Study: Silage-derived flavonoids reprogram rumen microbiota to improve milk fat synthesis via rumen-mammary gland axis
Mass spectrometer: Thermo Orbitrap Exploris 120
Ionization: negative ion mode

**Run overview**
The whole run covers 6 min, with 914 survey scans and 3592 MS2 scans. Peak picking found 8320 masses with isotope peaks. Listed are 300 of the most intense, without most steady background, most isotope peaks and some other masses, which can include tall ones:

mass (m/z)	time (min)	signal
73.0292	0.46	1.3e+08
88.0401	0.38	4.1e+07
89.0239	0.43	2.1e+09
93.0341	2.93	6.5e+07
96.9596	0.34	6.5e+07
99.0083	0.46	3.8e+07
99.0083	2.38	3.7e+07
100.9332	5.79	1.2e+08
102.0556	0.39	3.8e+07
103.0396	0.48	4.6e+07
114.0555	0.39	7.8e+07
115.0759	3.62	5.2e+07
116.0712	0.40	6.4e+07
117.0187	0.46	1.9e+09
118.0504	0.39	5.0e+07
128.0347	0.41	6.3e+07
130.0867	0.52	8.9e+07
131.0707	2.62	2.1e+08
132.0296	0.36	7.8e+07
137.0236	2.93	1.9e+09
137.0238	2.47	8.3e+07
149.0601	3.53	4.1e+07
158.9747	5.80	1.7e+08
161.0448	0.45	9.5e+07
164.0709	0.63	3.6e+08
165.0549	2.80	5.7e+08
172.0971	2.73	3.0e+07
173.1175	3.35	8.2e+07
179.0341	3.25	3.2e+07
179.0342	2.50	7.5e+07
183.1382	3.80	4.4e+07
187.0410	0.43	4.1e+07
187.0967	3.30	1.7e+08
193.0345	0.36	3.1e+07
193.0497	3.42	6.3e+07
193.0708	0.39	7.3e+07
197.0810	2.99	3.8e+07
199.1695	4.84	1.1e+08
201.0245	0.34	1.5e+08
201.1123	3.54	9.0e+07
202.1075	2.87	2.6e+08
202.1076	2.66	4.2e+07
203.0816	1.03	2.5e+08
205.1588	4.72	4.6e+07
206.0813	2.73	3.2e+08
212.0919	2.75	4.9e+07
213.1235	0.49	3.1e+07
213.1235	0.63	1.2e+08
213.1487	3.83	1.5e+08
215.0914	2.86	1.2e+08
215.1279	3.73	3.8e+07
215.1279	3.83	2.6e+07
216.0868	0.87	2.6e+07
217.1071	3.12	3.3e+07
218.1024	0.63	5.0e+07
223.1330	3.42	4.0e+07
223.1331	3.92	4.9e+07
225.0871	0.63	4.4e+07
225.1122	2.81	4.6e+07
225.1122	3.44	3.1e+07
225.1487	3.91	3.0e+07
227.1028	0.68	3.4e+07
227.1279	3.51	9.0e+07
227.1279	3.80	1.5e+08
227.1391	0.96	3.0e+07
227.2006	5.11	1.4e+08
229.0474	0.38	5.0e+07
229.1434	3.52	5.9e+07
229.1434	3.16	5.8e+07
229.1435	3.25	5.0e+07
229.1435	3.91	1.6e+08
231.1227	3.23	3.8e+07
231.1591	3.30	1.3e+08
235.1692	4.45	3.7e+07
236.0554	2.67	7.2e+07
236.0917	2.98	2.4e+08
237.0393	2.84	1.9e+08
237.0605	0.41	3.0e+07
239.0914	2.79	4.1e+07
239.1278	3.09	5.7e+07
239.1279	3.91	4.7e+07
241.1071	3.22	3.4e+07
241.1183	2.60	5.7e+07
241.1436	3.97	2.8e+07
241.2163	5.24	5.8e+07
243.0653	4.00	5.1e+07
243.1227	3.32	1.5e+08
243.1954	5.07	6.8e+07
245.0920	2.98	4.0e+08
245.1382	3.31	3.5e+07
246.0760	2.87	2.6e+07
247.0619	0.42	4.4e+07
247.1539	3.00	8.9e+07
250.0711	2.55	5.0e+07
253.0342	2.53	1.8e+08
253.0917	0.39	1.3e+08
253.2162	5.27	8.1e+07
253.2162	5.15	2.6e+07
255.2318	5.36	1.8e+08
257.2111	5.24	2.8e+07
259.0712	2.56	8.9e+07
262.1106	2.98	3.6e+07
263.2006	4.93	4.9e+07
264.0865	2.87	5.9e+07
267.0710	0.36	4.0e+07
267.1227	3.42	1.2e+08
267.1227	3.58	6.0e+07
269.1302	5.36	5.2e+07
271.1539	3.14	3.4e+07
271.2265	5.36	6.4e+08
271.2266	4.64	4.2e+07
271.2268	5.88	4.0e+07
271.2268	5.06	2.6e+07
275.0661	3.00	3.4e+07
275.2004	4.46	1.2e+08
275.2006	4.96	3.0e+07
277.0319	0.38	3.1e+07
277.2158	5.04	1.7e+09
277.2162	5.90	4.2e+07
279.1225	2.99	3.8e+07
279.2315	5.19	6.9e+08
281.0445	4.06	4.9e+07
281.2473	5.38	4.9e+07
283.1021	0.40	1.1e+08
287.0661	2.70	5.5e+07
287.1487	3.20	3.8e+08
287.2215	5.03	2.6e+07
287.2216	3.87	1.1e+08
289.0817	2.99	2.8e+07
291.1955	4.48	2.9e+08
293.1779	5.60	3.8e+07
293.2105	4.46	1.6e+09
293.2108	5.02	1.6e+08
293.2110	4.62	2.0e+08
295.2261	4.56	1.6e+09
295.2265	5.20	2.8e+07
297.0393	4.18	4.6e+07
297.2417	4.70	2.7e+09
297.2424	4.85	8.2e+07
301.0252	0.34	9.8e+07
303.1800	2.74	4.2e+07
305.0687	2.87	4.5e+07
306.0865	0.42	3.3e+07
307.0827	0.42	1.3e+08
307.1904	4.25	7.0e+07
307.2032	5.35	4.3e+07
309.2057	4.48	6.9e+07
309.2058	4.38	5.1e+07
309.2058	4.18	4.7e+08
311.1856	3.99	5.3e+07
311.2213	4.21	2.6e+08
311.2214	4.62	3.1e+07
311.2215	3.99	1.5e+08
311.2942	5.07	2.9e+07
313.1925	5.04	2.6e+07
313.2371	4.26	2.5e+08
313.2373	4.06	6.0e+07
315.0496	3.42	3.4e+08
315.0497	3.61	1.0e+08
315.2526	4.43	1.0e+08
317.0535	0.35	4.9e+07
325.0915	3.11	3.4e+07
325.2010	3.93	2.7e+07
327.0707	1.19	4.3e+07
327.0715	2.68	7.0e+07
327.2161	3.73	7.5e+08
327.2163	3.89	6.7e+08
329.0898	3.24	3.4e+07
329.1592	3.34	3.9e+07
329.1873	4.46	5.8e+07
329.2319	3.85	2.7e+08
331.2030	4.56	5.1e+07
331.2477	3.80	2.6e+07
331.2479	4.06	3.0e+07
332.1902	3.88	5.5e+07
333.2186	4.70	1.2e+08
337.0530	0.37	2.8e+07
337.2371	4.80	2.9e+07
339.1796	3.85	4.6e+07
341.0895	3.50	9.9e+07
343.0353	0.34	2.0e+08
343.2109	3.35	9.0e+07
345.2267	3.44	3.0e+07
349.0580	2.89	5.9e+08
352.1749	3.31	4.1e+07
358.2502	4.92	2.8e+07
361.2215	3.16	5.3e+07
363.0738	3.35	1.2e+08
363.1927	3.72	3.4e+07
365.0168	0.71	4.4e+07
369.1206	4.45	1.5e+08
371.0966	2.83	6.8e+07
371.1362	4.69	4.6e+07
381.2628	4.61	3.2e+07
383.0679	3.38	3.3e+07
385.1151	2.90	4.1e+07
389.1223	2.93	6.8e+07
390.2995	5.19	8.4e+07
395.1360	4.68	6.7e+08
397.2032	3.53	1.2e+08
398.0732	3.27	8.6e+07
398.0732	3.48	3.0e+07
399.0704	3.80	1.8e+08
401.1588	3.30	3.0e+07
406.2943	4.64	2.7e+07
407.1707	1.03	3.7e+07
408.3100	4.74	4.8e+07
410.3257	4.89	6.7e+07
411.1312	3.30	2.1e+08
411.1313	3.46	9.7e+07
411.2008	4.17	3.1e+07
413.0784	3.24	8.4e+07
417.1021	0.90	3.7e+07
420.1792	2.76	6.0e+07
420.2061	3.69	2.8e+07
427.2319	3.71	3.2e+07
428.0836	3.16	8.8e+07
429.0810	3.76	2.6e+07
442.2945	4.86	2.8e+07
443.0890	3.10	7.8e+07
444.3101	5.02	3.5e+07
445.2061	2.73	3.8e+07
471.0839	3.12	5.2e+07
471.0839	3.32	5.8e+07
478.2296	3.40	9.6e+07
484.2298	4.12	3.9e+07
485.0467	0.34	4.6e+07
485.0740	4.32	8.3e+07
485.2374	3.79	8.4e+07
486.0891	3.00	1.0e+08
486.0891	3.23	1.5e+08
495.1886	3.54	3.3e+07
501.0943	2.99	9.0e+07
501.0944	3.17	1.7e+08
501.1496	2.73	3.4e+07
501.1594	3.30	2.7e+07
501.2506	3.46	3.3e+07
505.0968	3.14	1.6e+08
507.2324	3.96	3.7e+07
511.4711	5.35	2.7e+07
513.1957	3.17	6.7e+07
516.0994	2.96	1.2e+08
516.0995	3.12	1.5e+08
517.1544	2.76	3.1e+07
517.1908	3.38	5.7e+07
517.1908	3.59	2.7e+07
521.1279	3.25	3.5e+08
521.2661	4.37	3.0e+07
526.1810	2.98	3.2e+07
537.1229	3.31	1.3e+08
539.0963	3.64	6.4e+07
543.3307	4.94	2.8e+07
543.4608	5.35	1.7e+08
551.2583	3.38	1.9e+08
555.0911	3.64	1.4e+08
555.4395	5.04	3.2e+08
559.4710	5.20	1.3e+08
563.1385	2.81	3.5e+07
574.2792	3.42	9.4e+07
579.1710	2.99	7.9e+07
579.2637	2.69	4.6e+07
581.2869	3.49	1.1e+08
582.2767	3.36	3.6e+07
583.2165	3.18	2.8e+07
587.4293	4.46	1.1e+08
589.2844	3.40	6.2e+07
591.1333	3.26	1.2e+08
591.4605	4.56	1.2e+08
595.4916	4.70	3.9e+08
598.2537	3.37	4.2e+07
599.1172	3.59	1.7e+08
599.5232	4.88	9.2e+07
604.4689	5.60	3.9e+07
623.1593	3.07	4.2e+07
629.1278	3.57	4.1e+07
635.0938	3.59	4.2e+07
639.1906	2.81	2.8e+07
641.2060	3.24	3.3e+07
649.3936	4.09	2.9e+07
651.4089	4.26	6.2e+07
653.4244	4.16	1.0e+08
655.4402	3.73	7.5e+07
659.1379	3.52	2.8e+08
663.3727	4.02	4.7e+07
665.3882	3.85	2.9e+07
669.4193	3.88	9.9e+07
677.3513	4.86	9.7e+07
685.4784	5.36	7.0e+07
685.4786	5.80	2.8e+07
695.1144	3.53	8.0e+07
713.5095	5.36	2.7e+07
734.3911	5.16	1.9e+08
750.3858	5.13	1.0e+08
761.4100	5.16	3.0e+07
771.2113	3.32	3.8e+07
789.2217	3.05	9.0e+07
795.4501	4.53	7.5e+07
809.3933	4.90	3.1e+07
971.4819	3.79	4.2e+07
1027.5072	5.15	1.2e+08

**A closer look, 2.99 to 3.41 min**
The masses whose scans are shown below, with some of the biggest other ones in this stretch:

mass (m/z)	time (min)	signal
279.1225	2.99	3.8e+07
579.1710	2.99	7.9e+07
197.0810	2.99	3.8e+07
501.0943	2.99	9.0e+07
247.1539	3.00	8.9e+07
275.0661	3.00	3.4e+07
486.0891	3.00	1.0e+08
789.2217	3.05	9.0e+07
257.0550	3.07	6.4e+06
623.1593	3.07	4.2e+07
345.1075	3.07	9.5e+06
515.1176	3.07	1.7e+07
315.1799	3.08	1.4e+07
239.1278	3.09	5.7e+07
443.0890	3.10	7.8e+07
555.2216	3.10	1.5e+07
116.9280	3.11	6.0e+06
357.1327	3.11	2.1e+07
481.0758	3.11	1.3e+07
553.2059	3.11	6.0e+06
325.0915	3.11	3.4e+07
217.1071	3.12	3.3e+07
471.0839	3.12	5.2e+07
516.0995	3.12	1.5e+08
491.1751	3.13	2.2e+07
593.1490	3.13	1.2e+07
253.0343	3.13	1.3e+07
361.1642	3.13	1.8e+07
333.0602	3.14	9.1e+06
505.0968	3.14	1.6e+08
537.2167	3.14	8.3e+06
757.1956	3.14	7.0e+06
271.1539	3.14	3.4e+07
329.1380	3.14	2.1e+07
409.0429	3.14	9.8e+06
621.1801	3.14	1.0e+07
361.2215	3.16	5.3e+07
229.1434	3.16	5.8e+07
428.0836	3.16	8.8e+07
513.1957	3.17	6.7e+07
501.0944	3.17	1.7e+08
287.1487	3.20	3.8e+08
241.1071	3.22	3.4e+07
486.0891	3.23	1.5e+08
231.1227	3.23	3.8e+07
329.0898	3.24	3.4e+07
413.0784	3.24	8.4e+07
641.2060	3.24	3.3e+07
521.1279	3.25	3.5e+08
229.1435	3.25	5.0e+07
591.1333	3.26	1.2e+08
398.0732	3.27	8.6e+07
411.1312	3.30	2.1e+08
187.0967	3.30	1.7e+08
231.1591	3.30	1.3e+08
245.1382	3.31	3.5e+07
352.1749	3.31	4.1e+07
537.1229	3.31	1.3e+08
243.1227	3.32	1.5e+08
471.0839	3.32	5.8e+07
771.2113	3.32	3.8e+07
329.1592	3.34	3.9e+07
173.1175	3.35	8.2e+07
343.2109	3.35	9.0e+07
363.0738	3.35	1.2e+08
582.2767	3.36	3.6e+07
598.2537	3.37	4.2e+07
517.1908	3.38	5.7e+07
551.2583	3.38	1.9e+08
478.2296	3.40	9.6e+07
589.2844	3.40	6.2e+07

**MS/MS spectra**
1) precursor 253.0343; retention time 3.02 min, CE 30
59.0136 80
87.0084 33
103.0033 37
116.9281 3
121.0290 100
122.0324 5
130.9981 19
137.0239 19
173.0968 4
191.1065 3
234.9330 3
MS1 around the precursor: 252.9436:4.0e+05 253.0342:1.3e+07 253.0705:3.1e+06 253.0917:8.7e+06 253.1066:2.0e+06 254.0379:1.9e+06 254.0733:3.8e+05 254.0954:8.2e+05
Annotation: Tentatively Benzoyl meso-tartaric acid, O=C(OC(C(=O)O)C(O)C(=O)O)c1ccccc1 (C11H10O7, [M-H]-). Confidence 0.65. Likely class: Benzene and substituted derivatives. The spectrum may be mixed.
Chance of each structure for C11H10O7 [M-H]-:
  Benzoyl meso-tartaric acid, O=C(OC(C(=O)O)C(O)C(=O)O)c1ccccc1: 65%
  4-benzoyloxy-2,3-dihydroxy-4-oxobutanoic acid, O=C(OC(=O)C(O)C(O)C(=O)O)c1ccccc1: 8%
  none of these: 27%
Peak formulas, by exact mass:
  m/z 137.0239 C7H5O3-
  m/z 130.9981 C4H3O5-
  m/z 121.0290 C7H5O2-
  m/z 103.0033 C3H3O4-
  m/z 87.0084 C3H3O3-
  m/z 59.0136 C2H3O2-

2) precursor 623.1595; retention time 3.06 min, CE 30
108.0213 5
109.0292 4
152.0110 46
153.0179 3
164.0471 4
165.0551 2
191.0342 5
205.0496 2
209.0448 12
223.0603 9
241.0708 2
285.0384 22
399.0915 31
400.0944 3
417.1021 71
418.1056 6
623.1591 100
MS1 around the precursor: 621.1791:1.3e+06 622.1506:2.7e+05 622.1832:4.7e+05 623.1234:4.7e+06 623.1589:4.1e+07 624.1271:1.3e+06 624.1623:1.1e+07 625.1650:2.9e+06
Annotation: Ion C28H31O16-, likely [M-H]- of C28H32O16; structure open. Confidence 0.99. Likely class: Organooxygen compounds.
Chance of each structure for C28H32O16 [M-H]-:
  COc1cc(C=CC(=O)OCC2(O)COC(OC3C(Oc4ccc(O)c(C(=O)O)c4)OCC(O)C3O)C2O)cc(OC)c1O (in silico): 14%
  none of these: 86%
Peak formulas, by exact mass:
  m/z 623.1591 C28H31O16- precursor
  m/z 417.1021 C17H21O12-
  m/z 399.0915 C17H19O11-
  m/z 285.0384 C15H9O6-
  m/z 223.0603 C11H11O5-
  m/z 209.0448 C10H9O5-
  m/z 191.0342 C10H7O4-
  m/z 152.0110 C7H4O4-•
  m/z 109.0292 C6H5O2-

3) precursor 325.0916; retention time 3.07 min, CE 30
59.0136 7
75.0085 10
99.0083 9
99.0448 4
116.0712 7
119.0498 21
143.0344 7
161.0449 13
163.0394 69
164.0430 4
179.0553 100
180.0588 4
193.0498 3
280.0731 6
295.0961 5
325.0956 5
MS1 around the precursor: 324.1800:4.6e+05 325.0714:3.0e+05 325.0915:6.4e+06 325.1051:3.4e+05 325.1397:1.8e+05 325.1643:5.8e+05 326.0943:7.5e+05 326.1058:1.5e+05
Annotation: Ion C15H17O8-, likely [M-H]- of C15H18O8; structure open. Confidence 1.00.
Peak formulas, by exact mass:
  m/z 179.0553 C6H11O6-
  m/z 163.0394 C9H7O3-
  m/z 161.0449 C6H9O5-
  m/z 143.0344 C6H7O4-
  m/z 119.0498 C8H7O-
  m/z 99.0448 C5H7O2-
  m/z 99.0083 C4H3O3-
  m/z 75.0085 C2H3O3-
  m/z 59.0136 C2H3O2-

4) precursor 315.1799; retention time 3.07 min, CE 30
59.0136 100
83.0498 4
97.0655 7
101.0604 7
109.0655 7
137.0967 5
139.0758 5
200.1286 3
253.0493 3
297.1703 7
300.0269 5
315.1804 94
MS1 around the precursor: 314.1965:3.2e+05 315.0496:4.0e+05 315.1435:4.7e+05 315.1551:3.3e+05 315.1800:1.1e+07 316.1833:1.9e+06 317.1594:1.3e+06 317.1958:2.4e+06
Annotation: Ion C16H27O6-, likely [M-H]- of C16H28O6; structure open. Confidence 0.98.
Peak formulas, by exact mass:
  m/z 315.1804 C16H27O6- precursor
  m/z 297.1703 C16H25O5- (loss of H2O)
  m/z 139.0758 C8H11O2-
  m/z 137.0967 C9H13O-
  m/z 109.0655 C7H9O-
  m/z 101.0604 C5H9O2-
  m/z 97.0655 C6H9O-
  m/z 59.0136 C2H3O2-

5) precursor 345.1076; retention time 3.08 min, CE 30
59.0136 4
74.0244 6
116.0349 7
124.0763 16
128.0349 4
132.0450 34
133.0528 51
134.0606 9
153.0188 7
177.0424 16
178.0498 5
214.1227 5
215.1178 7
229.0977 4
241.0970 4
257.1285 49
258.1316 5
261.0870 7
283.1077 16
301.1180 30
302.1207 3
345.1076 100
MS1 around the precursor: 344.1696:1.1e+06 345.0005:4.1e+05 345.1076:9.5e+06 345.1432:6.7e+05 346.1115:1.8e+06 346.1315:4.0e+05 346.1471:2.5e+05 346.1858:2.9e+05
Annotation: Ion C17H17N2O6-, likely [M-H]- of C17H18N2O6; structure open. Confidence 0.85.
Peak formulas, by exact mass:
  m/z 345.1076 C17H17N2O6- precursor
  m/z 301.1180 C16H17N2O4- (loss of CO2)
  m/z 283.1077 C16H15N2O3- (loss of CH2O3)
  m/z 261.0870 C13H13N2O4- (loss of C4H4O2)
  m/z 257.1285 C15H17N2O2- (loss of C2O4)
  m/z 241.0970 C14H13N2O2-
  m/z 229.0977 C13H13N2O2-
  m/z 215.1178 C13H15N2O-
  m/z 214.1227 C14H16NO-
  m/z 178.0498 C9H8NO3-
  m/z 177.0424 C9H7NO3-•
  m/z 153.0188 C7H5O4-
  m/z 134.0606 C8H8NO-
  m/z 133.0528 C8H7NO-•
  m/z 132.0450 C8H6NO-
  m/z 128.0349 C5H6NO3-
  m/z 124.0763 C7H10NO-
  m/z 116.0349 C4H6NO3-
  m/z 74.0244 C2H4NO2-
  m/z 59.0136 C2H3O2-

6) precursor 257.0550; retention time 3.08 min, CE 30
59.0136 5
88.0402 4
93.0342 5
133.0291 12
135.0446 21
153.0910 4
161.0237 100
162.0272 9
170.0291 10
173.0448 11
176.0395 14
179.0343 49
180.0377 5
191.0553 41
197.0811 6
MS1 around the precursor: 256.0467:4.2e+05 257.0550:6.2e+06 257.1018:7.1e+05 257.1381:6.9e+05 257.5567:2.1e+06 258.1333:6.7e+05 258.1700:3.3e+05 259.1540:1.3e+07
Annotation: Ion formula probably C13H9N2O4-. This ion alone may not settle the call. Confidence 0.59.
Peak formulas, by exact mass:
  m/z 179.0343 C9H7O4- (loss of C4H2N2)
  m/z 161.0237 C9H5O3- (loss of C4H4N2O)
  m/z 133.0291 C8H5O2-
  m/z 93.0342 C6H5O-
  m/z 59.0136 C2H3O2-

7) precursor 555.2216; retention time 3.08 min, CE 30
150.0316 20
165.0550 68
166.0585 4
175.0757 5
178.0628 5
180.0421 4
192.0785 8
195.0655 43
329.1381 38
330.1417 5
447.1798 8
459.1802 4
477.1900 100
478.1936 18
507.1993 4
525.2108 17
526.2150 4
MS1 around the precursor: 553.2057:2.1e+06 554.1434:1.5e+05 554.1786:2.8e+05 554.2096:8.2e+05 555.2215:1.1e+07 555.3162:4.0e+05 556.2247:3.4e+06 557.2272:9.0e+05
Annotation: Ion C30H35O10-, likely [M-H]- of C30H36O10; structure open. Confidence 0.99.
Chance of each structure for C30H36O10 [M-H]-:
  COc1cc(C(O)C(CO)Oc2ccc(CC3COC(c4ccc(O)c(OC)c4)C3CO)cc2OC)ccc1O: 9%
  COc1cc(CC2COC(c3ccc(OC(CO)C(O)c4ccc(O)c(OC)c4)c(OC)c3)C2CO)ccc1O: 7%
  none of these: 84%
Peak formulas, by exact mass:
  m/z 525.2108 C29H33O9- (loss of CH2O)
  m/z 507.1993 C29H31O8- (loss of CH4O2)
  m/z 477.1900 C28H29O7- (loss of C2H6O3)
  m/z 447.1798 C27H27O6-
  m/z 329.1381 C19H21O5-
  m/z 195.0655 C10H11O4-
  m/z 175.0757 C11H11O2-
  m/z 165.0550 C9H9O3-
  m/z 150.0316 C8H6O3-•

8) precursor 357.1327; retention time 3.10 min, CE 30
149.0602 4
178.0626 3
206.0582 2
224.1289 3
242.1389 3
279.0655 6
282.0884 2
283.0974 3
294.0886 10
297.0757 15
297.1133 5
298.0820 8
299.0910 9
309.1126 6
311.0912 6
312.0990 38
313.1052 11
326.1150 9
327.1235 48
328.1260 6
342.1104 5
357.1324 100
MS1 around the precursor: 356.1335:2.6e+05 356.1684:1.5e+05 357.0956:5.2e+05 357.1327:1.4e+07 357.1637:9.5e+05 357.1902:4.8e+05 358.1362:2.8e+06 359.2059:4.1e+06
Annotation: Ion formula C20H21O6-; adduct and structure open. Confidence 1.00.
Peak formulas, by exact mass:
  m/z 357.1324 C20H21O6- precursor
  m/z 326.1150 C19H18O5-•
  m/z 312.0990 C18H16O5-•
  m/z 311.0912 C18H15O5- (loss of C2H6O)
  m/z 309.1126 C19H17O4- (loss of CH4O2)
  m/z 299.0910 C17H15O5- (loss of C3H6O)
  m/z 297.0757 C17H13O5- (loss of C3H8O)
  m/z 294.0886 C18H14O4-•
  m/z 283.0974 C17H15O4- (loss of C3H6O2)
  m/z 279.0655 C17H11O4-
  m/z 149.0602 C9H9O2-

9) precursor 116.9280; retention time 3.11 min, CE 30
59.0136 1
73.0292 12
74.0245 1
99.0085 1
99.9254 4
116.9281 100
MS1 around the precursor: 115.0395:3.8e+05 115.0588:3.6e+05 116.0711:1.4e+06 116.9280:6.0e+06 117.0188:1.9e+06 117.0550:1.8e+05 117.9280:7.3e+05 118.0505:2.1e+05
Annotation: No formula scored well. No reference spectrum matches.

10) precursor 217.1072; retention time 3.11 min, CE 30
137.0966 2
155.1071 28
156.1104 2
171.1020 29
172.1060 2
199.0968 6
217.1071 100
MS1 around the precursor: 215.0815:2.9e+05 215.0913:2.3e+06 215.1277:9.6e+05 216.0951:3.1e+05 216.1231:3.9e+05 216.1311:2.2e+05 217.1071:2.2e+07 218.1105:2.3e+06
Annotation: Ion formula C10H17O5-; adduct and structure open. Confidence 1.00.
Peak formulas, by exact mass:
  m/z 217.1071 C10H17O5- precursor
  m/z 199.0968 C10H15O4- (loss of H2O)
  m/z 171.1020 C9H15O3- (loss of CH2O2)
  m/z 155.1071 C9H15O2- (loss of CH2O3)
  m/z 137.0966 C9H13O- (loss of CH4O4)

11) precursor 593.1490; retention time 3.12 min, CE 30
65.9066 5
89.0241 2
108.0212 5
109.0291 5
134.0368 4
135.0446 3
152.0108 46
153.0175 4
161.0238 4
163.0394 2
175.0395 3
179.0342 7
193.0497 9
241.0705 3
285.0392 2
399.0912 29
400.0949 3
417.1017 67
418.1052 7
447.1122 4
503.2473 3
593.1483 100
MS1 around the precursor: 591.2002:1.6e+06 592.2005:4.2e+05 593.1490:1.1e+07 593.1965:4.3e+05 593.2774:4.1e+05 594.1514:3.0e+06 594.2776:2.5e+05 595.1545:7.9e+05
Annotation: Ion C27H29O15-, likely [M-H]- of C27H30O15; structure open. Confidence 0.93. Likely class: Organooxygen compounds.
Chance of each structure for C27H30O15 [M-H]-:
  COc1cc(C=CC(=O)OCC2(O)COC(OC3C(Oc4ccc(O)c(C(=O)O)c4)OCC(O)C3O)C2O)ccc1O (in silico): 10%
  none of these: 90%
Peak formulas, by exact mass:
  m/z 593.1483 C27H29O15- precursor
  m/z 447.1122 C18H23O13-
  m/z 417.1017 C17H21O12-
  m/z 399.0912 C17H19O11-
  m/z 241.0705 C11H13O6-
  m/z 193.0497 C10H9O4-
  m/z 179.0342 C9H7O4-
  m/z 175.0395 C10H7O3-
  m/z 161.0238 C9H5O3-
  m/z 152.0108 C7H4O4-•
  m/z 135.0446 C8H7O2-
  m/z 109.0291 C6H5O2-

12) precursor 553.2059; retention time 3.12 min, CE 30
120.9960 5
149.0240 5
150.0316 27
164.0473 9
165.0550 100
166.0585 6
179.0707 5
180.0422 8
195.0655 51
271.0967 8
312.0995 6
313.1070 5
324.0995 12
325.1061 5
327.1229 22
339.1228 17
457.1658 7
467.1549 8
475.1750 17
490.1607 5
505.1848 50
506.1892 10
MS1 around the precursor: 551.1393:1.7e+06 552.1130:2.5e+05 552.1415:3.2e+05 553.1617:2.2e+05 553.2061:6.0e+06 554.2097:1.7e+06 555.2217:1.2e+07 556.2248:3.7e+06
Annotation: Ion C30H33O10-, likely [M-H]- of C30H34O10; structure open. Confidence 0.99.
Chance of each structure for C30H34O10 [M-H]-:
  COc1cc(C(O)C(CO)Oc2ccc(C3Oc4c(OC)cc(C=CCO)cc4C3CO)cc2OC)ccc1O: 38%
  COc1cc(CC2(O)COC(c3cc4c(c(OC)c3)OC(CO)(c3ccc(O)c(OC)c3)C4)C2CO)ccc1O: 4%
  Lappaol E, COc1cc(CC2C(=O)OCC2Cc2ccc(OC(CO)C(O)c3ccc(O)c(OC)c3)c(OC)c2)ccc1O: 4%
  none of these: 54%
Peak formulas, by exact mass:
  m/z 505.1848 C29H29O8- (loss of CH4O2)
  m/z 475.1750 C28H27O7- (loss of C2H6O3)
  m/z 339.1228 C20H19O5-
  m/z 327.1229 C19H19O5-
  m/z 325.1061 C19H17O5-
  m/z 324.0995 C19H16O5-•
  m/z 313.1070 C18H17O5-
  m/z 271.0967 C16H15O4-
  m/z 195.0655 C10H11O4-
  m/z 179.0707 C10H11O3-
  m/z 165.0550 C9H9O3-
  m/z 150.0316 C8H6O3-•
  m/z 149.0240 C8H5O3-

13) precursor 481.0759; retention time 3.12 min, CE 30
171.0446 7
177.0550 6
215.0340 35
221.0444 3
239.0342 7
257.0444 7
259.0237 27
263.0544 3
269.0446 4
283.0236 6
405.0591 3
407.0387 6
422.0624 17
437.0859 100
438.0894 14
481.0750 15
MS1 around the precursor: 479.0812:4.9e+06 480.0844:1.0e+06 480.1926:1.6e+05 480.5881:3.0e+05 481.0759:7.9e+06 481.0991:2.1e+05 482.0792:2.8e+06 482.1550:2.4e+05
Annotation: Ion C24H17O11-, likely [M-H]- of C24H18O11; structure open. Confidence 0.99.
Peak formulas, by exact mass:
  m/z 481.0750 C24H17O11- precursor
  m/z 437.0859 C23H17O9- (loss of CO2)
  m/z 422.0624 C22H14O9-•
  m/z 407.0387 C21H11O9- (loss of C3H6O2)
  m/z 259.0237 C13H7O6-
  m/z 257.0444 C14H9O5-
  m/z 215.0340 C12H7O4-
  m/z 177.0550 C10H9O3-
  m/z 171.0446 C11H7O2-

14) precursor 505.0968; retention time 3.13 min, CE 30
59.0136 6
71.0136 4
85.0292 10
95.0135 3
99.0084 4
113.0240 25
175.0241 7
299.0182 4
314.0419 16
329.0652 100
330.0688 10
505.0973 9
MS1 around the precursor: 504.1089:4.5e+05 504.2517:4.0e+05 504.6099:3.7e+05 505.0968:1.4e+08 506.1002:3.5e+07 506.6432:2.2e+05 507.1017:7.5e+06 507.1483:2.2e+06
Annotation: Ion formula C23H21O13-; adduct and structure open. Confidence 1.00. Likely class: Flavonoids.
Peak formulas, by exact mass:
  m/z 505.0973 C23H21O13- precursor
  m/z 329.0652 C17H13O7-
  m/z 314.0419 C16H10O7-•
  m/z 175.0241 C6H7O6-
  m/z 113.0240 C5H5O3-
  m/z 99.0084 C4H3O3-
  m/z 85.0292 C4H5O2-
  m/z 59.0136 C2H3O2-

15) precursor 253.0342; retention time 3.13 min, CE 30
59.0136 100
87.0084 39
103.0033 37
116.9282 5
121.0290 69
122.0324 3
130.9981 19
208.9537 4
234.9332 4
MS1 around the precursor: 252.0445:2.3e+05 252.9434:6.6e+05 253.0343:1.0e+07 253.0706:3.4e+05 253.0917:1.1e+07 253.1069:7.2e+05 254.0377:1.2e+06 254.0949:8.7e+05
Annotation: Tentatively Benzoyl meso-tartaric acid, O=C(OC(C(=O)O)C(O)C(=O)O)c1ccccc1 (C11H10O7, [M-H]-). Confidence 0.67. Likely class: Benzene and substituted derivatives. The spectrum may be mixed.
Chance of each structure for C11H10O7 [M-H]-:
  Benzoyl meso-tartaric acid, O=C(OC(C(=O)O)C(O)C(=O)O)c1ccccc1: 67%
  4-benzoyloxy-2,3-dihydroxy-4-oxobutanoic acid, O=C(OC(=O)C(O)C(O)C(=O)O)c1ccccc1: 8%
  none of these: 25%
Peak formulas, by exact mass:
  m/z 130.9981 C4H3O5-
  m/z 121.0290 C7H5O2-
  m/z 103.0033 C3H3O4-
  m/z 87.0084 C3H3O3-
  m/z 59.0136 C2H3O2-

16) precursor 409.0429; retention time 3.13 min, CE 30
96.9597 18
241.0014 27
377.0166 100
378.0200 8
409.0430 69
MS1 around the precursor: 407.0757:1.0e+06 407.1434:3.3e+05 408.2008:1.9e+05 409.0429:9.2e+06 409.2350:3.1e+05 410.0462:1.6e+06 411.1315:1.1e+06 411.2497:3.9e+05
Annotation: Ion C14H17O12S-, likely [M-H]- of C14H18O12S; structure open. Confidence 0.99.
Chance of each structure for C14H18O12S [M-H]-:
  COC(=O)c1cc(OC2OC(COS(=O)(=O)O)C(O)C(O)C2O)ccc1O (in silico): 15%
  COC(=O)c1cc(OC2OC(CO)C(OS(=O)(=O)O)C(O)C2O)ccc1O (in silico): 5%
  none of these: 80%
Peak formulas, by exact mass:
  m/z 409.0430 C14H17O12S- precursor
  m/z 377.0166 C13H13O11S- (loss of CH4O)
  m/z 241.0014 C6H9O8S-
  m/z 96.9597 HO4S-

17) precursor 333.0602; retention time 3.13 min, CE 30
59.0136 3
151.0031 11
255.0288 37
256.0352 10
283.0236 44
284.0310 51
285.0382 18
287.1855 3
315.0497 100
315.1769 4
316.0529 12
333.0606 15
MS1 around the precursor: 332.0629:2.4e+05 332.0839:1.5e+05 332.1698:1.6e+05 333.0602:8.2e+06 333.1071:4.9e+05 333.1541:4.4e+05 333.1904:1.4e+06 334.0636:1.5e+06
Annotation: Ion C16H13O8-, likely [M-H]- of C16H14O8; structure open. Confidence 0.92.
Chance of each structure for C16H14O8 [M-H]-:
  COC1(c2ccc(O)cc2)Oc2cc(O)cc(O)c2C(=O)C1(O)O: 12%
  COC1(O)C(=O)c2c(O)cc(O)cc2OC1(O)c1ccc(O)cc1 (in silico): 7%
  COC1(O)C(=O)c2c(O)cc(O)cc2OC1c1ccc(O)c(O)c1: 3%
  COC(c1ccc(O)c(O)c1)C1(O)Oc2cc(O)cc(O)c2C1=O (in silico): 3%
  none of these: 75%
Peak formulas, by exact mass:
  m/z 333.0606 C16H13O8- precursor
  m/z 315.0497 C16H11O7- (loss of H2O)
  m/z 284.0310 C15H8O6-•

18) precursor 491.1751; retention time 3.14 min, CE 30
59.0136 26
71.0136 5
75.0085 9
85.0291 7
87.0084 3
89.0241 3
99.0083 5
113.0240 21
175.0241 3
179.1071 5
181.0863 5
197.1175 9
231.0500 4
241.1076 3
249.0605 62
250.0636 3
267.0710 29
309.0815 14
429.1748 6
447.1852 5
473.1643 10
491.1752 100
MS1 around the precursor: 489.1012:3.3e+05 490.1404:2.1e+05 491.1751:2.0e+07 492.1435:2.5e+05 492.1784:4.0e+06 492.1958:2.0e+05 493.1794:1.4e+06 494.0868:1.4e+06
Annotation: Ion C21H31O13-, likely [M-H]- of C21H32O13; structure open. Confidence 0.98.
Peak formulas, by exact mass:
  m/z 491.1752 C21H31O13- precursor
  m/z 473.1643 C21H29O12- (loss of H2O)
  m/z 447.1852 C20H31O11- (loss of CO2)
  m/z 429.1748 C20H29O10- (loss of CH2O3)
  m/z 309.0815 C11H17O10-
  m/z 267.0710 C9H15O9-
  m/z 249.0605 C9H13O8-
  m/z 241.1076 C12H17O5-
  m/z 231.0500 C9H11O7-
  m/z 197.1175 C11H17O3-
  m/z 181.0863 C10H13O3-
  m/z 179.1071 C11H15O2-
  m/z 175.0241 C6H7O6-
  m/z 113.0240 C5H5O3-
  m/z 99.0083 C4H3O3-
  m/z 89.0241 C3H5O3-
  m/z 87.0084 C3H3O3-
  m/z 85.0291 C4H5O2-
  m/z 75.0085 C2H3O3-
  m/z 71.0136 C3H3O2-
  m/z 59.0136 C2H3O2-

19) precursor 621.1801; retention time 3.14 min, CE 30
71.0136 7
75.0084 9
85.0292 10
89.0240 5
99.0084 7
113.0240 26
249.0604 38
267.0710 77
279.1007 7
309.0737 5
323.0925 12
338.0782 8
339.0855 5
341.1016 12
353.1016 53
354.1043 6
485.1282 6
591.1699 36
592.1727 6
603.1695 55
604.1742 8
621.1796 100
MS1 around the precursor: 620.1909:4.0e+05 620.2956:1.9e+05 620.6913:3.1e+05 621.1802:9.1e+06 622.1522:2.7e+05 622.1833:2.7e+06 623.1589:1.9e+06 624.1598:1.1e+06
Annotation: Ion formula C29H33O15-; adduct and structure open. Confidence 1.00.
Peak formulas, by exact mass:
  m/z 621.1796 C29H33O15- precursor
  m/z 603.1695 C29H31O14- (loss of H2O)
  m/z 591.1699 C28H31O14- (loss of CH2O)
  m/z 485.1282 C21H25O13-
  m/z 353.1016 C20H17O6-
  m/z 341.1016 C19H17O6-
  m/z 339.0855 C19H15O6-
  m/z 338.0782 C19H14O6-•
  m/z 279.1007 C18H15O3-
  m/z 267.0710 C9H15O9-
  m/z 249.0604 C9H13O8-
  m/z 113.0240 C5H5O3-
  m/z 99.0084 C4H3O3-
  m/z 89.0240 C3H5O3-
  m/z 85.0292 C4H5O2-
  m/z 75.0084 C2H3O3-
  m/z 71.0136 C3H3O2-

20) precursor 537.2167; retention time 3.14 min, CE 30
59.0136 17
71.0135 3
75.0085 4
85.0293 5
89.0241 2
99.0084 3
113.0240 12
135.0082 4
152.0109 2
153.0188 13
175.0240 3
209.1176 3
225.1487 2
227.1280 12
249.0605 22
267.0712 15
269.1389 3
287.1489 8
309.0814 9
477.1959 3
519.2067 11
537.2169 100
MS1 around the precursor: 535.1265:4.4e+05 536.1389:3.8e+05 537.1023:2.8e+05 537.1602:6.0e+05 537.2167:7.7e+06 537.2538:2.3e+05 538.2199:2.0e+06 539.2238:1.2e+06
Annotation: Ion formula C23H37O14-; adduct and structure open. Confidence 1.00.
Peak formulas, by exact mass:
  m/z 537.2169 C23H37O14- precursor
  m/z 519.2067 C23H35O13- (loss of H2O)
  m/z 477.1959 C21H33O12- (loss of C2H4O2)
  m/z 309.0814 C11H17O10-
  m/z 287.1489 C14H23O6-
  m/z 269.1389 C14H21O5-
  m/z 267.0712 C9H15O9-
  m/z 249.0605 C9H13O8-
  m/z 227.1280 C12H19O4-
  m/z 225.1487 C13H21O3-
  m/z 209.1176 C12H17O3-
  m/z 175.0240 C6H7O6-
  m/z 153.0188 C7H5O4-
  m/z 152.0109 C7H4O4-•
  m/z 113.0240 C5H5O3-
  m/z 99.0084 C4H3O3-
  m/z 89.0241 C3H5O3-
  m/z 85.0293 C4H5O2-
  m/z 75.0085 C2H3O3-
  m/z 71.0135 C3H3O2-
  m/z 59.0136 C2H3O2-

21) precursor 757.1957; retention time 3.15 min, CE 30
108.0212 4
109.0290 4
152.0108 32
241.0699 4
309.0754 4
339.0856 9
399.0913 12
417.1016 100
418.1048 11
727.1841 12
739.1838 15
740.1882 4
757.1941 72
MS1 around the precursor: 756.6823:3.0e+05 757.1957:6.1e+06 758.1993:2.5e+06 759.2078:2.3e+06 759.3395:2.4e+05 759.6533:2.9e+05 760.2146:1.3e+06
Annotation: Level 4: C36H38O18 | [M-H]-.
Peak formulas, by exact mass:
  m/z 757.1941 C36H37O18- precursor
  m/z 739.1838 C36H35O17- (loss of H2O)
  m/z 727.1841 C35H35O17- (loss of CH2O)
  m/z 417.1016 C17H21O12-
  m/z 399.0913 C17H19O11-
  m/z 339.0856 C19H15O6-
  m/z 152.0108 C7H4O4-•
  m/z 109.0290 C6H5O2-

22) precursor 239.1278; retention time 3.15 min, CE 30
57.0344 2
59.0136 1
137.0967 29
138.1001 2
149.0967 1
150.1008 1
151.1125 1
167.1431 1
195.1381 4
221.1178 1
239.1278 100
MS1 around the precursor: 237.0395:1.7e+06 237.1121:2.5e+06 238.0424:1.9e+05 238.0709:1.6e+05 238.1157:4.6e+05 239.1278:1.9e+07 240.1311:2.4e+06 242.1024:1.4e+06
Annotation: Ion formula C13H19O4-; adduct and structure open. Confidence 1.00.
Peak formulas, by exact mass:
  m/z 239.1278 C13H19O4- precursor
  m/z 195.1381 C12H19O2- (loss of CO2)
  m/z 151.1125 C10H15O- (loss of C3H4O3)
  m/z 137.0967 C9H13O-
  m/z 57.0344 C3H5O-

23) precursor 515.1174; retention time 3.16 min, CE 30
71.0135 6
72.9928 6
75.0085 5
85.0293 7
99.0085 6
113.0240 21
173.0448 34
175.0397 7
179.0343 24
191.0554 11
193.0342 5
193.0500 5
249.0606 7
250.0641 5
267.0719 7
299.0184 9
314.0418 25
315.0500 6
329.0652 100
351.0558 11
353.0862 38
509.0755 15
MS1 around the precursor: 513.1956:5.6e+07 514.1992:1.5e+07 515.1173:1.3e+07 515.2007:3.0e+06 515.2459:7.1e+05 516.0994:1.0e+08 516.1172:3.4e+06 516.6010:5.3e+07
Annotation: Isochlorogenic acid A, O=C(C=Cc1ccc(O)c(O)c1)OC1CC(O)(C(=O)O)CC(OC(=O)C=Cc2ccc(O)c(O)c2)C1O or a close isomer (C25H24O12, [M-H]-). Confidence 0.96.
Chance of each structure for C25H24O12 [M-H]-:
  Isochlorogenic acid A, O=C(C=Cc1ccc(O)c(O)c1)OC1CC(O)(C(=O)O)CC(OC(=O)C=Cc2ccc(O)c(O)c2)C1O: 14%
  Cynarin, O=C(C=Cc1ccc(O)c(O)c1)OC1CC(OC(=O)C=Cc2ccc(O)c(O)c2)(C(=O)O)CC(O)C1O: 11%
  O=C(C=Cc1ccc(O)c(O)c1)OC1CC(OC(=O)C=Cc2ccc(O)c(O)c2)C(O)C(O)(C(=O)O)C1: 5%
  none of these: 70%
Peak formulas, by exact mass:
  m/z 353.0862 C16H17O9-
  m/z 351.0558 C12H15O12-
  m/z 329.0652 C17H13O7-
  m/z 315.0500 C16H11O7-
  m/z 314.0418 C16H10O7-•
  m/z 267.0719 C9H15O9-
  m/z 249.0606 C9H13O8-
  m/z 193.0500 C10H9O4-
  m/z 193.0342 C6H9O7-
  m/z 191.0554 C7H11O6-
  m/z 179.0343 C9H7O4-
  m/z 175.0397 C10H7O3-
  m/z 173.0448 C7H9O5-
  m/z 113.0240 C5H5O3-
  m/z 99.0085 C4H3O3-
  m/z 85.0293 C4H5O2-
  m/z 75.0085 C2H3O3-
  m/z 72.9928 C2HO3-
  m/z 71.0135 C3H3O2-

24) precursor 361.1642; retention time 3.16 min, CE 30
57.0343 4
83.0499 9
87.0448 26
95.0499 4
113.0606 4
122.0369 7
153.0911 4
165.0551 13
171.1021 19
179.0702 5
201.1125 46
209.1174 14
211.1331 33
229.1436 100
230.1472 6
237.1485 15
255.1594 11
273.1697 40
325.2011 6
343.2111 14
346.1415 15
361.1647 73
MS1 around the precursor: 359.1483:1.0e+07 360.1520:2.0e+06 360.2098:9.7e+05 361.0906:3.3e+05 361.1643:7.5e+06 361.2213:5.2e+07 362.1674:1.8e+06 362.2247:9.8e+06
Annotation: Secoisolariciresinol, COc1cc(CC(CO)C(CO)Cc2ccc(O)c(OC)c2)ccc1O or a close isomer (C20H26O6, [M-H]-). Confidence 0.95.
Chance of each structure for C20H26O6 [M-H]-:
  Secoisolariciresinol, COc1cc(CC(CO)C(CO)Cc2ccc(O)c(OC)c2)ccc1O: 26%
  none of these: 74%
Peak formulas, by exact mass:
  m/z 361.1647 C20H25O6- precursor
  m/z 346.1415 C19H22O6-•
  m/z 237.1485 C14H21O3-
  m/z 229.1436 C12H21O4-
  m/z 211.1331 C12H19O3-
  m/z 209.1174 C12H17O3-
  m/z 201.1125 C10H17O4-
  m/z 179.0702 C10H11O3-
  m/z 171.1021 C9H15O3-
  m/z 165.0551 C9H9O3-
  m/z 153.0911 C9H13O2-
  m/z 113.0606 C6H9O2-
  m/z 87.0448 C4H7O2-
  m/z 83.0499 C5H7O-
  m/z 57.0343 C3H5O-

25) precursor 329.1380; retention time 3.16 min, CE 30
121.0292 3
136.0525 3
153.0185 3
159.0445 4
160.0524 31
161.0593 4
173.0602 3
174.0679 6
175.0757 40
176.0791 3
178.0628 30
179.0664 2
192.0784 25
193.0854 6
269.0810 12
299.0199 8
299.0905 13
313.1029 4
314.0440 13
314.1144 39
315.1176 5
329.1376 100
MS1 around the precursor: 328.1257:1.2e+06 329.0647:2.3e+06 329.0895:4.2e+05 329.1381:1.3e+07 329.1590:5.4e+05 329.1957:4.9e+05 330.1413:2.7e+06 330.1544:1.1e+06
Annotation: Ion formula C19H21O5-; adduct and structure open. Confidence 1.00.
Peak formulas, by exact mass:
  m/z 329.1376 C19H21O5- precursor
  m/z 314.1144 C18H18O5-•
  m/z 299.0905 C17H15O5- (loss of C2H6)
  m/z 269.0810 C16H13O4- (loss of C3H8O)
  m/z 193.0854 C11H13O3-
  m/z 192.0784 C11H12O3-•
  m/z 178.0628 C10H10O3-•
  m/z 175.0757 C11H11O2-
  m/z 174.0679 C11H10O2-•
  m/z 173.0602 C11H9O2-
  m/z 161.0593 C10H9O2-
  m/z 160.0524 C10H8O2-•
  m/z 159.0445 C10H7O2-
  m/z 153.0185 C7H5O4-
  m/z 121.0292 C7H5O2-

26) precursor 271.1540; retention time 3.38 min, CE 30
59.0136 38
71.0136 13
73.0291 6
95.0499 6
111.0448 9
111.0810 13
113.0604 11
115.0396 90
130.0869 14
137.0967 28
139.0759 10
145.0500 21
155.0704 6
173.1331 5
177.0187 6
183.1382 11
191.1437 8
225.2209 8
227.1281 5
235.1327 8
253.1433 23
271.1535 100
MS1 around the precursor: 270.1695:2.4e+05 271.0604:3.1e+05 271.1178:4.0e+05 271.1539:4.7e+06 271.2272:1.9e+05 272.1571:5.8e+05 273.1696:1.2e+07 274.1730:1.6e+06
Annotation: Tentatively the lipid FA 14:2;O3 (C14H24O5, [M-H]-). Confidence 0.52.
Peak formulas, by exact mass:
  m/z 271.1535 C14H23O5- precursor
  m/z 253.1433 C14H21O4- (loss of H2O)
  m/z 235.1327 C14H19O3- (loss of 2 H2O)
  m/z 227.1281 C12H19O4- (loss of C2H4O)
  m/z 191.1437 C13H19O- (loss of CH4O4)
  m/z 183.1382 C11H19O2- (loss of C3H4O3)
  m/z 173.1331 C13H17-
  m/z 155.0704 C8H11O3-
  m/z 145.0500 C6H9O4-
  m/z 139.0759 C8H11O2-
  m/z 137.0967 C9H13O-
  m/z 115.0396 C5H7O3-
  m/z 113.0604 C6H9O2-
  m/z 111.0810 C7H11O-
  m/z 111.0448 C6H7O2-
  m/z 95.0499 C6H7O-
  m/z 73.0291 C3H5O2-
  m/z 71.0136 C3H3O2-
  m/z 59.0136 C2H3O2-

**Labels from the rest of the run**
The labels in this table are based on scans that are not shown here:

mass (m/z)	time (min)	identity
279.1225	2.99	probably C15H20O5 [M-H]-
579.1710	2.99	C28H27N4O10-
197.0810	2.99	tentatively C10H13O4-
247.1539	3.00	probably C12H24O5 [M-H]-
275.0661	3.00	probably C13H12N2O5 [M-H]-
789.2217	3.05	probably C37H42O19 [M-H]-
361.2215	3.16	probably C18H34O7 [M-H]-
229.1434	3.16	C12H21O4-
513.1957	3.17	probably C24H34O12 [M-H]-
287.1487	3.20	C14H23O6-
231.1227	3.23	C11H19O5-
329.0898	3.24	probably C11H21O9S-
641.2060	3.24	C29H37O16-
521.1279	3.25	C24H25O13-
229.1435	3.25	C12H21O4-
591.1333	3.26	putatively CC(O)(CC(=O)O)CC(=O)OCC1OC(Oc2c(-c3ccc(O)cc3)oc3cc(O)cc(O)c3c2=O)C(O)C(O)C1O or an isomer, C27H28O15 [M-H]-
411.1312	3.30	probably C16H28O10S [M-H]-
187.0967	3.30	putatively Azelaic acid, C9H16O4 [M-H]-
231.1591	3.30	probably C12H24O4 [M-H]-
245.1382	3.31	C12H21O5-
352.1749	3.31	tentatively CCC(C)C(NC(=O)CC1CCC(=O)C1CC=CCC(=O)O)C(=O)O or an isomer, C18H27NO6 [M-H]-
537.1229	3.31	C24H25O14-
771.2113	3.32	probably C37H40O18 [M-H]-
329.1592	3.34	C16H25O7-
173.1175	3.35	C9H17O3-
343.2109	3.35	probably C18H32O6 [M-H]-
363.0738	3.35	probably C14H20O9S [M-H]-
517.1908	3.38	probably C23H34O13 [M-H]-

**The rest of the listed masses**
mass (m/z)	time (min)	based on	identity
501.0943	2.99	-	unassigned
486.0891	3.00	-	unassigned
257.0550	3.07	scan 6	tentatively C13H9N2O4-
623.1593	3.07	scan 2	probably C28H32O16 [M-H]-
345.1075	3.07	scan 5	probably C17H18N2O6 [M-H]-
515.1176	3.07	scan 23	Isochlorogenic acid A or an isomer, C25H24O12 [M-H]-
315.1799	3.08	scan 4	probably C16H28O6 [M-H]-
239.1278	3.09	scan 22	C13H19O4-
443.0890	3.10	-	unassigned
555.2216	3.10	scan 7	probably C30H36O10 [M-H]-
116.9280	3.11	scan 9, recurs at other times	unassigned (perhaps background, or a peak's tail)
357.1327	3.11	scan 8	C20H21O6-
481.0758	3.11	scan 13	probably C24H18O11 [M-H]-
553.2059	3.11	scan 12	probably C30H34O10 [M-H]-
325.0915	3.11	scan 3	probably C15H18O8 [M-H]-
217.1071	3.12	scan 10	C10H17O5-
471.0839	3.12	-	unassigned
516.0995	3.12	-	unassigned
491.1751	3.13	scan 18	probably C21H32O13 [M-H]-
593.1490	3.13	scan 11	probably C27H30O15 [M-H]-
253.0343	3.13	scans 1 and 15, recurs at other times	tentatively Benzoyl meso-tartaric acid, C11H10O7 [M-H]- (the spectrum may be mixed) (perhaps background, or a peak's tail)
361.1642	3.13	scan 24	Secoisolariciresinol or an isomer, C20H26O6 [M-H]-
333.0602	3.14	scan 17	probably C16H14O8 [M-H]-
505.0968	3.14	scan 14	C23H21O13-
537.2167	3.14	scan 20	C23H37O14-
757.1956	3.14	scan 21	probably C36H38O18 [M-H]-
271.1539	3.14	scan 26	tentatively FA 14:2;O3, C14H24O5 [M-H]-
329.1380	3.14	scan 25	C19H21O5-
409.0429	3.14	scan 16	probably C14H18O12S [M-H]-
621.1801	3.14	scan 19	C29H33O15-
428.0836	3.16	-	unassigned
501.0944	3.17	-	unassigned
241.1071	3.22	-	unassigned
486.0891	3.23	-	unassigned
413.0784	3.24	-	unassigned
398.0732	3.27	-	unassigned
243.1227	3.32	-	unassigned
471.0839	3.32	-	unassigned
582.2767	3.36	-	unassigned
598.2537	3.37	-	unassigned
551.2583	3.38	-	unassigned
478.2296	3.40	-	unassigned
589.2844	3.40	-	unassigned